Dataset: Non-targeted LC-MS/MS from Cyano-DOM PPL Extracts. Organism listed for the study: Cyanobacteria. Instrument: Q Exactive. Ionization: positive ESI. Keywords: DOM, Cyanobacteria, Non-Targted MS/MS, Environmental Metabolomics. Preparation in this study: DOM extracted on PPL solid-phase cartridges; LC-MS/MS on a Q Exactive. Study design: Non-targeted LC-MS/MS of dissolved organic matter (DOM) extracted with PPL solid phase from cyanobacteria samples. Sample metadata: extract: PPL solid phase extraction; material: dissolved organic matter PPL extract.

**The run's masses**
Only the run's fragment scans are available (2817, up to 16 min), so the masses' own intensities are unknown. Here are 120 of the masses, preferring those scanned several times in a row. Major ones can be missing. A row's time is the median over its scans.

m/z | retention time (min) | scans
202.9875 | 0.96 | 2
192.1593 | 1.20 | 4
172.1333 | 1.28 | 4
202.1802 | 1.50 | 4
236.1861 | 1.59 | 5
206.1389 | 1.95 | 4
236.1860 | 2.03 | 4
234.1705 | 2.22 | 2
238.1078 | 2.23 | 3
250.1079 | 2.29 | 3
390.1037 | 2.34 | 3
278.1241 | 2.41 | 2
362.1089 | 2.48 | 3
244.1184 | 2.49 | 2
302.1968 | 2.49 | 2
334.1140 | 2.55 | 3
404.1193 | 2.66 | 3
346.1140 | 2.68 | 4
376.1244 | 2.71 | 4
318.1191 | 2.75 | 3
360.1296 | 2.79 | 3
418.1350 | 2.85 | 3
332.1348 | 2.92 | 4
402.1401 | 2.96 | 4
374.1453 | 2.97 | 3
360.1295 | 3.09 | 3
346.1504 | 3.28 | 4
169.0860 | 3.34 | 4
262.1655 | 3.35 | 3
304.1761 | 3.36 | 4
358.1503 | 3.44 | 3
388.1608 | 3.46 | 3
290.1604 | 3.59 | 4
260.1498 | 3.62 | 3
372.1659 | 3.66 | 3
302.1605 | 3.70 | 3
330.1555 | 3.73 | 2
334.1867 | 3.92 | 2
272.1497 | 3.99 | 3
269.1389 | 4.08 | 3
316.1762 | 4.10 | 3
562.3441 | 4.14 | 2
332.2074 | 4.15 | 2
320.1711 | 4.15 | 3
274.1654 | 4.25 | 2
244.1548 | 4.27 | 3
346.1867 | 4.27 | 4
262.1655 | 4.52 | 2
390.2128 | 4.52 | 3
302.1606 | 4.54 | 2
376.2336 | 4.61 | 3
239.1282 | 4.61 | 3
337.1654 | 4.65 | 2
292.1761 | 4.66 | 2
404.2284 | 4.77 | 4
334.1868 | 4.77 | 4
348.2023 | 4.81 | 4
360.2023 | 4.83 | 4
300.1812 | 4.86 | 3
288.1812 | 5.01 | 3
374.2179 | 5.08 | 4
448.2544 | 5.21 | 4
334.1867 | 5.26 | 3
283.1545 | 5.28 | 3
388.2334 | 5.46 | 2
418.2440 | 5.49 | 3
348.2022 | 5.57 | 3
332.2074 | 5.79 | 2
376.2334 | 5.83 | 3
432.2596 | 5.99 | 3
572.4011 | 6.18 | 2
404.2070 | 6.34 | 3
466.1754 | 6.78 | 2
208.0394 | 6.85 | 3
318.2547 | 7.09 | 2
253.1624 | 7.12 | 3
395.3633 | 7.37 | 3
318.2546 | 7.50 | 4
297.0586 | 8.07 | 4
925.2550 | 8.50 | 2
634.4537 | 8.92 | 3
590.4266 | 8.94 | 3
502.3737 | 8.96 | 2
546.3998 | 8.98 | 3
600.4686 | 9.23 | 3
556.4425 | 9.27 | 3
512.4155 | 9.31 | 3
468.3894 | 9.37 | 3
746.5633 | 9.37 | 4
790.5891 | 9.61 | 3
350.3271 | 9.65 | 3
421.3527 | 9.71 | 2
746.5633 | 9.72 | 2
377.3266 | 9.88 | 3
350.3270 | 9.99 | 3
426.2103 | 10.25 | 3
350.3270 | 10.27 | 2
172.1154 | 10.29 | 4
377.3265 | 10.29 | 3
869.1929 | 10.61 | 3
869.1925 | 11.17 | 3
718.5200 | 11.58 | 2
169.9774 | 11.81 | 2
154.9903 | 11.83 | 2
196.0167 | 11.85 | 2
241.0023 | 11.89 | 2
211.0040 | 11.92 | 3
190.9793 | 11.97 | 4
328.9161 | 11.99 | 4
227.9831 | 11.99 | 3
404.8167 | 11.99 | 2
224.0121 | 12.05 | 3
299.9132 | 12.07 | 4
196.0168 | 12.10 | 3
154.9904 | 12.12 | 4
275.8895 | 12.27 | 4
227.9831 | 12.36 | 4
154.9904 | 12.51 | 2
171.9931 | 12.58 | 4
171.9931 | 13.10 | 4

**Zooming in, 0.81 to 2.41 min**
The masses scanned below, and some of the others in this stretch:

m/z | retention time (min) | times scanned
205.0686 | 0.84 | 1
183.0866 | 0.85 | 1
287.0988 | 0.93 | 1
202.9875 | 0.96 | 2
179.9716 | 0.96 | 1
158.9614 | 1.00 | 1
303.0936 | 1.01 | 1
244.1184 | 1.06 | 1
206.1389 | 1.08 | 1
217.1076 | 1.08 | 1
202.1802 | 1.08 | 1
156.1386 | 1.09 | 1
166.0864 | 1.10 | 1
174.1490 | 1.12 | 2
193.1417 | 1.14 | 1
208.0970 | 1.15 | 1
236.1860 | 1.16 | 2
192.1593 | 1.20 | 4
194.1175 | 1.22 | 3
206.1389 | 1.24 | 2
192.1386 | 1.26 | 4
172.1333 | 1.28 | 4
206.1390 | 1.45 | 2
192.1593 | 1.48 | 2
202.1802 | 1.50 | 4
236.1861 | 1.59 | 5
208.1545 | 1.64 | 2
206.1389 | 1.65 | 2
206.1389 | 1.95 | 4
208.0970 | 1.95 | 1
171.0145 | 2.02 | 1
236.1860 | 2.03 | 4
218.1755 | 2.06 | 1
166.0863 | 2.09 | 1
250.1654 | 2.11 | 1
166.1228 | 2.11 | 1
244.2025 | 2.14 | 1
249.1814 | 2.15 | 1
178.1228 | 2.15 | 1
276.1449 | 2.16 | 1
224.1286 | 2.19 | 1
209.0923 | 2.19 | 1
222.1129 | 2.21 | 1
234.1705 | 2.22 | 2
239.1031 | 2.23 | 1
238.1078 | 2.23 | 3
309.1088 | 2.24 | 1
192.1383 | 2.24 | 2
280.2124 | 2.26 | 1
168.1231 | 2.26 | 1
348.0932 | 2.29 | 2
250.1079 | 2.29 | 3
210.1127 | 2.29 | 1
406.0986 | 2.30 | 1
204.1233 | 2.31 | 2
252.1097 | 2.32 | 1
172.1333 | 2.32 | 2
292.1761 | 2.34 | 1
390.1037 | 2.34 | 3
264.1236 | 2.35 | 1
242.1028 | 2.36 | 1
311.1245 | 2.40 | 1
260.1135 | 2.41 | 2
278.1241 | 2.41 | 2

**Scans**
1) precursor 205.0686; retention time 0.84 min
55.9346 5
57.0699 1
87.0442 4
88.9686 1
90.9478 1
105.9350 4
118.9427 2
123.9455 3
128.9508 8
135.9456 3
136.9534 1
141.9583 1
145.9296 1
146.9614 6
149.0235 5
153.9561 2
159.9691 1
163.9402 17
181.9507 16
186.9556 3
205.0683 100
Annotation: Composition C6H14NaO6+; not identified further. This ion alone may not settle the call.

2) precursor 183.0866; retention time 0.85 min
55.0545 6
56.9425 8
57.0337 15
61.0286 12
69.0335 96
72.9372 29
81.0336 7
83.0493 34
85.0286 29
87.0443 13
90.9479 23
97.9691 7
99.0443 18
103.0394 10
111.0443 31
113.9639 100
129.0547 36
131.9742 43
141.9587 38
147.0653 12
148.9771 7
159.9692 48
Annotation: Composition C6H15O6+; not identified further. Estimated probability 1.00.
Assigned peaks: 147.0653 = C6H11O4+ loss of 2 H2O; 129.0547 = C6H9O3+ loss of 3 H2O; 111.0443 = C6H7O2+; 103.0394 = C4H7O3+; 99.0443 = C5H7O2+; 87.0443 = C4H7O2+; 85.0286 = C4H5O2+; 83.0493 = C5H7O+; 81.0336 = C5H5O+; 69.0335 = C4H5O+; 61.0286 = C2H5O2+; 57.0337 = C3H5O+; 55.0545 = C4H7+

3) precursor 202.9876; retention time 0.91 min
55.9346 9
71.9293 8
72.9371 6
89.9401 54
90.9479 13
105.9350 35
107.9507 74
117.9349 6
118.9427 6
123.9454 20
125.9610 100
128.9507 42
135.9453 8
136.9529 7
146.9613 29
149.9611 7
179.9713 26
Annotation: Likely inorganic or metal-containing ion. Estimated probability 0.80.

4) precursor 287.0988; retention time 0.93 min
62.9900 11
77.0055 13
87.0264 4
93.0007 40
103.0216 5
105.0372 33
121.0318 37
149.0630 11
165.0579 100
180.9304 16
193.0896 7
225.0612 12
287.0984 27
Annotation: Tentative formulas, best first: C10H23O5S2+, score 0.72. If right, neutral C10H22O5S2, [M+H]+. If C10H23O5S2+: fragments: 225.0612 C8H17O3S2+, 193.0896 C8H17O3S+, 165.0579 C6H13O3S+, 149.0630 C6H13O2S+, 121.0318 C4H9O2S+, 105.0372 C4H9OS+, 103.0216 C4H7OS+, 93.0007 C2H5O2S+, 87.0264 C4H7S+, 77.0055 C2H5OS+, 62.9900 CH3OS+. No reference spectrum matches.

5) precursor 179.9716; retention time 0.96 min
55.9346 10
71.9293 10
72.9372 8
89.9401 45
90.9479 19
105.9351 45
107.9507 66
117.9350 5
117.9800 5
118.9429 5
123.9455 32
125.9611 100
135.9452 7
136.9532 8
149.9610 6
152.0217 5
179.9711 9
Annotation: Likely inorganic or metal-containing ion. Estimated probability 0.80.

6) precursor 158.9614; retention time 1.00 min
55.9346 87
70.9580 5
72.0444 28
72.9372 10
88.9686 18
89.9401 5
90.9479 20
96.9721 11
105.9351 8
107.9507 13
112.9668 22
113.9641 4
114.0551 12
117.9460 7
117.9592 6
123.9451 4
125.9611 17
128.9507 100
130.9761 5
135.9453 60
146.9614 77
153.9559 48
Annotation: Likely salt cluster ion. Estimated probability 0.80.

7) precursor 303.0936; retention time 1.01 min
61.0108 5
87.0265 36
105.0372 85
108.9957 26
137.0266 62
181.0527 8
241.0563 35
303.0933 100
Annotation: Tentative formulas, best first: C12H20N2O3PS+, score 0.54. If right, neutral C12H19N2O3PS, [M+H]+. If C12H20N2O3PS+: assigned product ions: 87.0265 C4H7S+, 61.0108 C2H5S+. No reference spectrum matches.

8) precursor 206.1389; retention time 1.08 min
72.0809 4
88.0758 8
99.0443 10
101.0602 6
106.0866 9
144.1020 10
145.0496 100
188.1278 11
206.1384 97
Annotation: Ion formula probably C9H20NO4+.

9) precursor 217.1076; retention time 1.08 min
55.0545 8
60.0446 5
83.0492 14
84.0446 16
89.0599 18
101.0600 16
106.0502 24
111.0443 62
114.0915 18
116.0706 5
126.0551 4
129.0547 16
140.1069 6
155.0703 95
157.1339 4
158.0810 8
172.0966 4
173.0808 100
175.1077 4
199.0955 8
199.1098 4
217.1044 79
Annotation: Low-mass fragments fit 155.0703 C8H11O3+, 129.0547 C6H9O3+, 114.0915 C6H12NO+, 111.0443 C6H7O2+, 101.0600 C5H9O2+, 89.0599 C4H9O2+, 84.0446 C4H6NO+, 83.0492 C5H7O+, 60.0446 C2H6NO+, 55.0545 C4H7+. No confident formula. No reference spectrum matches.

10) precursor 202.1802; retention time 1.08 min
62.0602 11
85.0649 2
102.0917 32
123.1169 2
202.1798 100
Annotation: Likely 4-Hydroxy-1-(2-hydroxyethyl)-2,2,6,6-tetramethylpiperidine, CC1(C)CC(O)CC(C)(C)N1CCO (C11H23NO2, [M+H]+). Estimated probability 0.78. Class: Piperidines.
Assigned peaks: 202.1798 = C11H24NO2+ precursor; 123.1169 = C9H15+; 102.0917 = C5H12NO+; 85.0649 = C5H9O+; 62.0602 = C2H8NO+
Chance of each structure for C11H23NO2 [M+H]+: 4-Hydroxy-1-(2-hydroxyethyl)-2,2,6,6-tetramethylpiperidine, CC1(C)CC(O)CC(C)(C)N1CCO: 0.78; 1-(2-hydroxyethyl)-2,2,5,6-tetramethylpiperidin-4-ol, CC1C(O)CC(C)(C)N(CCO)C1C: 0.04; 1-(2-hydroxyethyl)-2,2,5,5-tetramethylpiperidin-4-ol, CC1(C)CN(CCO)C(C)(C)CC1O: 0.04; other: 0.14

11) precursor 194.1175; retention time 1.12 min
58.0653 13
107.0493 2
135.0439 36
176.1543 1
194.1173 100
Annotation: Tentatively (4-carboxyphenyl)methyl-trimethylazanium, C[N+](C)(C)Cc1ccc(C(=O)O)cc1 or a related isomer (C11H16NO2, [M]+). Estimated probability 0.52.
Assigned peaks: 194.1173 = C11H16NO2+ precursor; 135.0439 = C8H7O2+ loss of C3H9N; 107.0493 = C7H7O+ loss of C4H9NO; 58.0653 = C3H8N+
Chance of each structure for C11H16NO2 [M]+: (4-carboxyphenyl)methyl-trimethylazanium, C[N+](C)(C)Cc1ccc(C(=O)O)cc1: 0.35; (3-carboxyphenyl)methyl-trimethylazanium, C[N+](C)(C)Cc1cccc(C(=O)O)c1: 0.06; other: 0.59

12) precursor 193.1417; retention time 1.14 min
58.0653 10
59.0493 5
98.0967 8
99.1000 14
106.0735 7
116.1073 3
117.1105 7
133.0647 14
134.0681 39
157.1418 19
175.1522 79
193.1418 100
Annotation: Composition C12H18NO+; not identified further. The selected precursor is its M+1 isotope peak.

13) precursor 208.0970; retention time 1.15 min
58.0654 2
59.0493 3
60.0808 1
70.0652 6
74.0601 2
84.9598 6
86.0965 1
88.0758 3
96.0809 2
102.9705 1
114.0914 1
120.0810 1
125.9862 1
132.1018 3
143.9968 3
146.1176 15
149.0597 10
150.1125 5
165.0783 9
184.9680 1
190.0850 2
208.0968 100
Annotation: Ion C11H14NO3+, likely [M+H]+ of C11H13NO3; structure open. Estimated probability 0.77.
Assigned peaks: 208.0968 = C11H14NO3+ precursor; 165.0783 = C9H11NO2+•; 149.0597 = C9H9O2+ loss of C2H5NO; 120.0810 = C8H10N+ loss of C3H4O3; 96.0809 = C6H10N+; 88.0758 = C4H10NO+; 74.0601 = C3H8NO+; 70.0652 = C4H8N+; 60.0808 = C3H10N+; 59.0493 = C3H7O+; 58.0654 = C3H8N+

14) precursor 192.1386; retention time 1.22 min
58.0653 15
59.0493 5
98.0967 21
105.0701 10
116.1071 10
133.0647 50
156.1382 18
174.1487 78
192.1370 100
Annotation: Composition C12H18NO+; not identified further. A better scan would help confirm this. Estimated probability 0.98.
Assigned peaks: 192.1370 = C12H18NO+ precursor; 133.0647 = C9H9O+ loss of C3H9N; 116.1071 = C6H14NO+ loss of C6H4; 105.0701 = C8H9+ loss of C4H9NO; 98.0967 = C6H12N+ loss of C6H6O; 59.0493 = C3H7O+; 58.0653 = C3H8N+
Chance of each structure for C12H18NO [M]+: (4-acetylphenyl)methyl-trimethylazanium, CC(=O)c1ccc(C[N+](C)(C)C)cc1: 0.42; trimethyl-(2-oxo-3-phenylpropyl)azanium, C[N+](C)(C)CC(=O)Cc1ccccc1: 0.05; trimethyl-(2-oxo-1-phenylpropyl)azanium, CC(=O)C(c1ccccc1)[N+](C)(C)C: 0.05; other: 0.48

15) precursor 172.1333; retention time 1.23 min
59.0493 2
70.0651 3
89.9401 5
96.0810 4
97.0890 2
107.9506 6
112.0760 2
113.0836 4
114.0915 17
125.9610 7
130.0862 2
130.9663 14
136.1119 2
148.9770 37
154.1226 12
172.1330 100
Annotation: Composition C9H18NO2+; not identified further.

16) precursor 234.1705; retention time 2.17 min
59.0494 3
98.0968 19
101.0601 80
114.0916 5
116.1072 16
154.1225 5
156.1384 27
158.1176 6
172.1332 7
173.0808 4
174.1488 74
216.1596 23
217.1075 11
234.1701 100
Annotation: Composition C11H24NO4+; not identified further. Estimated probability 1.00. Class: Carboxylic acids and derivatives.
Assigned peaks: 234.1701 = C11H24NO4+ precursor; 216.1596 = C11H22NO3+ loss of H2O; 174.1488 = C9H20NO2+ loss of C2H4O2; 172.1332 = C9H18NO2+ loss of C2H6O2; 158.1176 = C8H16NO2+ loss of C3H8O2; 156.1384 = C9H18NO+ loss of C2H6O3; 154.1225 = C9H16NO+; 116.1072 = C6H14NO+; 114.0916 = C6H12NO+; 101.0601 = C5H9O2+; 98.0968 = C6H12N+; 59.0494 = C3H7O+

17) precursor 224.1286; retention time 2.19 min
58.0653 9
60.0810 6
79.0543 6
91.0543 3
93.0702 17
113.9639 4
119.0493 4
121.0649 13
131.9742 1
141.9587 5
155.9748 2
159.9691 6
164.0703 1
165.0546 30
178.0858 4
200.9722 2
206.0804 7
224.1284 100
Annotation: Composition C12H18NO3+; not identified further. Estimated probability 1.00.
Assigned peaks: 224.1284 = C12H18NO3+ precursor; 178.0858 = C10H12NO2+ loss of C2H6O; 165.0546 = C9H9O3+ loss of C3H9N; 164.0703 = C9H10NO2+ loss of C3H8O; 121.0649 = C8H9O+; 119.0493 = C8H7O+; 93.0702 = C7H9+; 91.0543 = C7H7+; 79.0543 = C6H7+; 60.0810 = C3H10N+; 58.0653 = C3H8N+

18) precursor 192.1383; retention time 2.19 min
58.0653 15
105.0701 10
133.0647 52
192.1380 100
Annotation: Composition C12H18NO+; not identified further. Estimated probability 0.91.
Assigned peaks: 192.1380 = C12H18NO+ precursor; 133.0647 = C9H9O+ loss of C3H9N; 105.0701 = C8H9+ loss of C4H9NO; 58.0653 = C3H8N+

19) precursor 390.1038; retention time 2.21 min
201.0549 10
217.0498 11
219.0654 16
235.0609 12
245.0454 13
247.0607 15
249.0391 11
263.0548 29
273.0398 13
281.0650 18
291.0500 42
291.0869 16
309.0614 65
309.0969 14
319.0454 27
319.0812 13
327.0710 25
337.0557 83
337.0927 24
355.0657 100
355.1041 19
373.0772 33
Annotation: Composition C15H20NO11+; not identified further. Estimated probability 1.00.
Assigned peaks: 373.0772 = C15H17O11+ loss of NH3; 355.0657 = C15H15O10+ loss of H2O + NH3; 337.0557 = C15H13O9+ loss of 2 H2O + NH3; 327.0710 = C14H15O9+ loss of CH5NO2; 319.0454 = C15H11O8+; 309.0614 = C14H13O8+; 291.0500 = C14H11O7+; 281.0650 = C13H13O7+; 273.0398 = C14H9O6+; 263.0548 = C13H11O6+; 249.0391 = C12H9O6+; 247.0607 = C13H11O5+; 245.0454 = C13H9O5+; 235.0609 = C12H11O5+; 219.0654 = C12H11O4+; 217.0498 = C12H9O4+; 201.0549 = C12H9O3+

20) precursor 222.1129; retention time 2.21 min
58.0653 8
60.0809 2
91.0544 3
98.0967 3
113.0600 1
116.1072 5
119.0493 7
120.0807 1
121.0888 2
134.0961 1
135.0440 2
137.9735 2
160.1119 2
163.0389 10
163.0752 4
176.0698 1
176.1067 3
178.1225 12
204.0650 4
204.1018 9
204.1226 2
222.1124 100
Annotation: Composition C12H16NO3+; not identified further. Estimated probability 0.99.
Assigned peaks: 222.1124 = C12H16NO3+ precursor; 204.1018 = C12H14NO2+ loss of H2O; 178.1225 = C11H16NO+ loss of CO2; 176.1067 = C11H14NO+ loss of CH2O2; 176.0698 = C10H10NO2+ loss of C2H6O; 163.0752 = C10H11O2+ loss of C2H5NO; 163.0389 = C9H7O3+ loss of C3H9N; 160.1119 = C11H14N+ loss of CH2O3; 135.0440 = C8H7O2+ loss of C4H9NO; 134.0961 = C9H12N+ loss of C3H4O3; 121.0888 = C8H11N+•; 120.0807 = C8H10N+; 119.0493 = C8H7O+; 113.0600 = C6H9O2+; 98.0967 = C6H12N+; 91.0544 = C7H7+; 60.0809 = C3H10N+; 58.0653 = C3H8N+

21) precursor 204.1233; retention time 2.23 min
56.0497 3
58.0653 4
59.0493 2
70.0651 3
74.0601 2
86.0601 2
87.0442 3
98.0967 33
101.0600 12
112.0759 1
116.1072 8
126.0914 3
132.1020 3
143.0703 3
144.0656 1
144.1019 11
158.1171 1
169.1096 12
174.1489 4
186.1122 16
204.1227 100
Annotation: Composition C9H18NO4+; not identified further. Estimated probability 1.00.
Assigned peaks: 204.1227 = C9H18NO4+ precursor; 186.1122 = C9H16NO3+ loss of H2O; 158.1171 = C8H16NO2+ loss of CH2O2; 144.1019 = C7H14NO2+ loss of C2H4O2; 144.0656 = C6H10NO3+ loss of C3H8O; 143.0703 = C7H11O3+ loss of C2H7NO; 132.1020 = C6H14NO2+ loss of C3H4O2; 126.0914 = C7H12NO+ loss of C2H6O3; 116.1072 = C6H14NO+ loss of C3H4O3; 112.0759 = C6H10NO+ loss of C3H8O3; 101.0600 = C5H9O2+; 98.0967 = C6H12N+; 87.0442 = C4H7O2+; 86.0601 = C4H8NO+; 74.0601 = C3H8NO+; 70.0651 = C4H8N+; 59.0493 = C3H7O+; 58.0653 = C3H8N+; 56.0497 = C3H6N+

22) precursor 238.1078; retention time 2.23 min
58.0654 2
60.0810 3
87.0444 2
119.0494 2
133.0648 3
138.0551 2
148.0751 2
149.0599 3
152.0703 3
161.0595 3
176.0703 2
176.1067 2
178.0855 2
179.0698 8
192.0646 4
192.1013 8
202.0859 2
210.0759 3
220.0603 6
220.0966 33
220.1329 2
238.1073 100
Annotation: Ion C12H16NO4+, likely [M+H]+ of C12H15NO4; structure open. Estimated probability 0.85.
Assigned peaks: 238.1073 = C12H16NO4+ precursor; 220.0966 = C12H14NO3+ loss of H2O; 210.0759 = C10H12NO4+ loss of C2H4; 202.0859 = C12H12NO2+ loss of 2 H2O; 192.1013 = C11H14NO2+ loss of CH2O2; 179.0698 = C10H11O3+ loss of C2H5NO; 178.0855 = C10H12NO2+ loss of C2H4O2; 176.1067 = C11H14NO+ loss of CH2O3; 176.0703 = C10H10NO2+ loss of C2H6O2; 161.0595 = C10H9O2+ loss of C2H7NO2; 152.0703 = C8H10NO2+ loss of C4H6O2; 149.0599 = C9H9O2+ loss of C3H7NO2; 148.0751 = C9H10NO+ loss of C3H6O3; 138.0551 = C7H8NO2+; 133.0648 = C9H9O+; 119.0494 = C8H7O+; 87.0444 = C4H7O2+; 60.0810 = C3H10N+; 58.0654 = C3H8N+

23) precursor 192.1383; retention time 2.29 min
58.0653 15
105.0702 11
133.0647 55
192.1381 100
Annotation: Composition C12H18NO+; not identified further. Estimated probability 0.91.
Assigned peaks: 192.1381 = C12H18NO+ precursor; 133.0647 = C9H9O+ loss of C3H9N; 105.0702 = C8H9+ loss of C4H9NO; 58.0653 = C3H8N+

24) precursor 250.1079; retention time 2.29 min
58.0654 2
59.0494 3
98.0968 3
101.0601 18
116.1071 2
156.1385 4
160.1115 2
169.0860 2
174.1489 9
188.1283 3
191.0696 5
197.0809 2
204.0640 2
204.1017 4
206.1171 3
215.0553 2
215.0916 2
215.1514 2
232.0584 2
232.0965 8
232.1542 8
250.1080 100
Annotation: Composition C13H16NO4+; not identified further. Estimated probability 0.94.
Assigned peaks: 250.1080 = C13H16NO4+ precursor; 232.0965 = C13H14NO3+ loss of H2O; 206.1171 = C12H16NO2+ loss of CO2; 204.1017 = C12H14NO2+ loss of CH2O2; 197.0809 = C10H13O4+ loss of C3H3N; 191.0696 = C11H11O3+ loss of C2H5NO; 169.0860 = C9H13O3+ loss of C4H3NO; 160.1115 = C11H14N+ loss of C2H2O4; 101.0601 = C5H9O2+; 98.0968 = C6H12N+; 59.0494 = C3H7O+; 58.0654 = C3H8N+

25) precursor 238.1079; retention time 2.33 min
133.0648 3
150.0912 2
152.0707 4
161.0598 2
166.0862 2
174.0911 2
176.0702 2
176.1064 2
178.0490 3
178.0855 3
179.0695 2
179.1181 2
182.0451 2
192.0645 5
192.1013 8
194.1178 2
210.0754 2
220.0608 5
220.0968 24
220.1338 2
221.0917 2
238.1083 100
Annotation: Ion C12H16NO4+, likely [M+H]+ of C12H15NO4; structure open. Estimated probability 0.85.
Assigned peaks: 238.1083 = C12H16NO4+ precursor; 220.0968 = C12H14NO3+ loss of H2O; 210.0754 = C10H12NO4+ loss of C2H4; 194.1178 = C11H16NO2+ loss of CO2; 192.1013 = C11H14NO2+ loss of CH2O2; 182.0451 = C8H8NO4+ loss of C4H8; 179.0695 = C10H11O3+ loss of C2H5NO; 178.0855 = C10H12NO2+ loss of C2H4O2; 176.1064 = C11H14NO+ loss of CH2O3; 176.0702 = C10H10NO2+ loss of C2H6O2; 174.0911 = C11H12NO+ loss of CH2O2 + H2O; 166.0862 = C9H12NO2+ loss of C3H4O2; 161.0598 = C10H9O2+ loss of C2H7NO2; 152.0707 = C8H10NO2+ loss of C4H6O2; 150.0912 = C9H12NO+ loss of C3H4O3; 133.0648 = C9H9O+

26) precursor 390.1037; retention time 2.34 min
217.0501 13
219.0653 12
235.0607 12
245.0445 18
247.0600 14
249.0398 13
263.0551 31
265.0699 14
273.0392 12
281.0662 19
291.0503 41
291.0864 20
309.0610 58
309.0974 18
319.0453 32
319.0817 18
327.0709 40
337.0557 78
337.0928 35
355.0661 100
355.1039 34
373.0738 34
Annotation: Ion C15H20NO11+, likely [M+NH4]+ of C15H16O11; structure open. Estimated probability 1.00.
Assigned peaks: 355.0661 = C15H15O10+ loss of H2O + NH3; 337.0557 = C15H13O9+ loss of 2 H2O + NH3; 327.0709 = C14H15O9+ loss of CH5NO2; 319.0453 = C15H11O8+; 309.0610 = C14H13O8+; 291.0503 = C14H11O7+; 281.0662 = C13H13O7+; 273.0392 = C14H9O6+; 265.0699 = C13H13O6+; 263.0551 = C13H11O6+; 249.0398 = C12H9O6+; 247.0600 = C13H11O5+; 245.0445 = C13H9O5+; 235.0607 = C12H11O5+; 219.0653 = C12H11O4+; 217.0501 = C12H9O4+

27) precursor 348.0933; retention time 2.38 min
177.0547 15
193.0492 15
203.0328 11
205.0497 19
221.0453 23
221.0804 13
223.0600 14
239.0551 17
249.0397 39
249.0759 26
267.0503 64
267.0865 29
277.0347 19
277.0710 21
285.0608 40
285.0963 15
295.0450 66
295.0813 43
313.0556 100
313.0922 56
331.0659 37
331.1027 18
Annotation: Ion C13H18NO10+, likely [M+NH4]+ of C13H14O10; structure open. Estimated probability 0.98. Class: Carboxylic acids and derivatives.
Assigned peaks: 331.0659 = C13H15O10+ loss of NH3; 313.0556 = C13H13O9+ loss of H2O + NH3; 295.0450 = C13H11O8+ loss of 2 H2O + NH3; 285.0608 = C12H13O8+ loss of CH5NO2; 277.0347 = C13H9O7+; 267.0503 = C12H11O7+; 249.0397 = C12H9O6+; 239.0551 = C11H11O6+; 223.0600 = C11H11O5+; 221.0804 = C12H13O4+; 221.0453 = C11H9O5+; 205.0497 = C11H9O4+; 193.0492 = C10H9O4+; 177.0547 = C10H9O3+

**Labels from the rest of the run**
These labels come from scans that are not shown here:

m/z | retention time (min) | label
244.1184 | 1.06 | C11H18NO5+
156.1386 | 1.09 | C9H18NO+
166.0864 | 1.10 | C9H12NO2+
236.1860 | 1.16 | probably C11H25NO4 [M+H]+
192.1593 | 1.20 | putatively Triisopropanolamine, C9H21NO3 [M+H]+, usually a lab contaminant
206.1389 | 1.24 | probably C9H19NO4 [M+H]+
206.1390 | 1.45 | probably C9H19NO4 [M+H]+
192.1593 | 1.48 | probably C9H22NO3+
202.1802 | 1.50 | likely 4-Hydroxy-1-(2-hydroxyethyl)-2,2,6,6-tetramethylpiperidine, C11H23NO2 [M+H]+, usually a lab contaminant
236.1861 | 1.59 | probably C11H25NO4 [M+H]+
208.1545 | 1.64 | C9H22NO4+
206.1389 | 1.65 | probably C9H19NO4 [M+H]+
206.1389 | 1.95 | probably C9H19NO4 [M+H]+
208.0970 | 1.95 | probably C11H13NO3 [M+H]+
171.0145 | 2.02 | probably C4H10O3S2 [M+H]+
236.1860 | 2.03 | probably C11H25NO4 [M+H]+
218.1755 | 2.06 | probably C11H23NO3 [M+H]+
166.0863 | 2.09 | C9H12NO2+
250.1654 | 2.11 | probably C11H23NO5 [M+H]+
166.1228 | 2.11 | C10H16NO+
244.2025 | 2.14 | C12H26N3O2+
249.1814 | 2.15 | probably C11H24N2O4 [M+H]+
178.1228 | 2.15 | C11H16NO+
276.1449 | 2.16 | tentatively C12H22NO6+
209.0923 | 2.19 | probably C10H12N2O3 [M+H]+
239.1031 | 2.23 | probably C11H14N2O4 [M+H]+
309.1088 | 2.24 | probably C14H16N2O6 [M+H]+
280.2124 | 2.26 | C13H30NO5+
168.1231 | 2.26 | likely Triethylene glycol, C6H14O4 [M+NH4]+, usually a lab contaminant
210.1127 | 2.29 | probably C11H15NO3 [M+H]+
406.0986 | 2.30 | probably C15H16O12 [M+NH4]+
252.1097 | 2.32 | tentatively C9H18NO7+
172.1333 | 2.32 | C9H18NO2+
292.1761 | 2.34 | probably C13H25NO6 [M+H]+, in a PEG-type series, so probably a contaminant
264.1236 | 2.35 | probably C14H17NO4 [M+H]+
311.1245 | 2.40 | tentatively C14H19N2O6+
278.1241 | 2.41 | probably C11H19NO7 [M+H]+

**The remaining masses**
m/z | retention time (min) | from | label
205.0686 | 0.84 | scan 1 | probably C6H14NaO6+
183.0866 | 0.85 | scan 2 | C6H15O6+
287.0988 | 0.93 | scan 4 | no label
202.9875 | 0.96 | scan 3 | probably an inorganic or metal-containing ion
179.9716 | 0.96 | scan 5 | probably an inorganic or metal-containing ion
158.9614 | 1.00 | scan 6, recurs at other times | probably a salt cluster ion (perhaps background, or a peak's tail)
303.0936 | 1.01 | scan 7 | no label
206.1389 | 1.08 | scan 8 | tentatively C9H20NO4+
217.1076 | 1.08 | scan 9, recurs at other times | no label (perhaps background, or a peak's tail)
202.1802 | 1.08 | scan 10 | likely 4-Hydroxy-1-(2-hydroxyethyl)-2,2,6,6-tetramethylpiperidine, C11H23NO2 [M+H]+, usually a lab contaminant
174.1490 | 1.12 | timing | probably [M+H-H2O]+ of the molecule that gives 192.1593 (putatively Triisopropanolamine), usually a lab contaminant
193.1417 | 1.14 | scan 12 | perhaps an isotope peak of C12H18NO+
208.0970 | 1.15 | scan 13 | probably C11H13NO3 [M+H]+
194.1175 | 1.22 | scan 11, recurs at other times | tentatively (4-carboxyphenyl)methyl-trimethylazanium or an isomer, C11H16NO2 [M]+, usually a lab contaminant (perhaps background, or a peak's tail)
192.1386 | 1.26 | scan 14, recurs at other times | probably C12H18NO+ (perhaps background, or a peak's tail)
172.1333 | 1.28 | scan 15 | probably C9H18NO2+
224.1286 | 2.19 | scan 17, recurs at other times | C12H18NO3+ (perhaps background, or a peak's tail)
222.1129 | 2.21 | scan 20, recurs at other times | C12H16NO3+ (perhaps background, or a peak's tail)
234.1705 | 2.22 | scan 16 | C11H24NO4+
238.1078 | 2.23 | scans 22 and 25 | probably C12H15NO4 [M+H]+
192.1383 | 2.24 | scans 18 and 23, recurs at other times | C12H18NO+ (perhaps background, or a peak's tail)
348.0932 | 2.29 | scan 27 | probably C13H14O10 [M+NH4]+
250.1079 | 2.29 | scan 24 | C13H16NO4+
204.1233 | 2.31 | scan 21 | C9H18NO4+, in a PEG-type series, so probably a contaminant
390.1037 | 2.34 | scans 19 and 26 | probably C15H16O11 [M+NH4]+
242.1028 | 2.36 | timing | probably [M+H-2H2O]+ of the molecule that gives 278.1241 (C11H19NO7)
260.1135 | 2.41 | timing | probably [M+H-H2O]+ of the molecule that gives 278.1241 (C11H19NO7)

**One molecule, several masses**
- At 1.20 min, 2 masses probably come from one molecule, putatively Triisopropanolamine (C9H21NO3), usually a lab contaminant: 192.1593 [M+H]+ and 174.1490 [M+H-H2O]+.
- At 2.41 min, 3 masses probably come from one molecule, C11H19NO7: 278.1241 [M+H]+, 260.1135 [M+H-H2O]+ and 242.1028 [M+H-2H2O]+.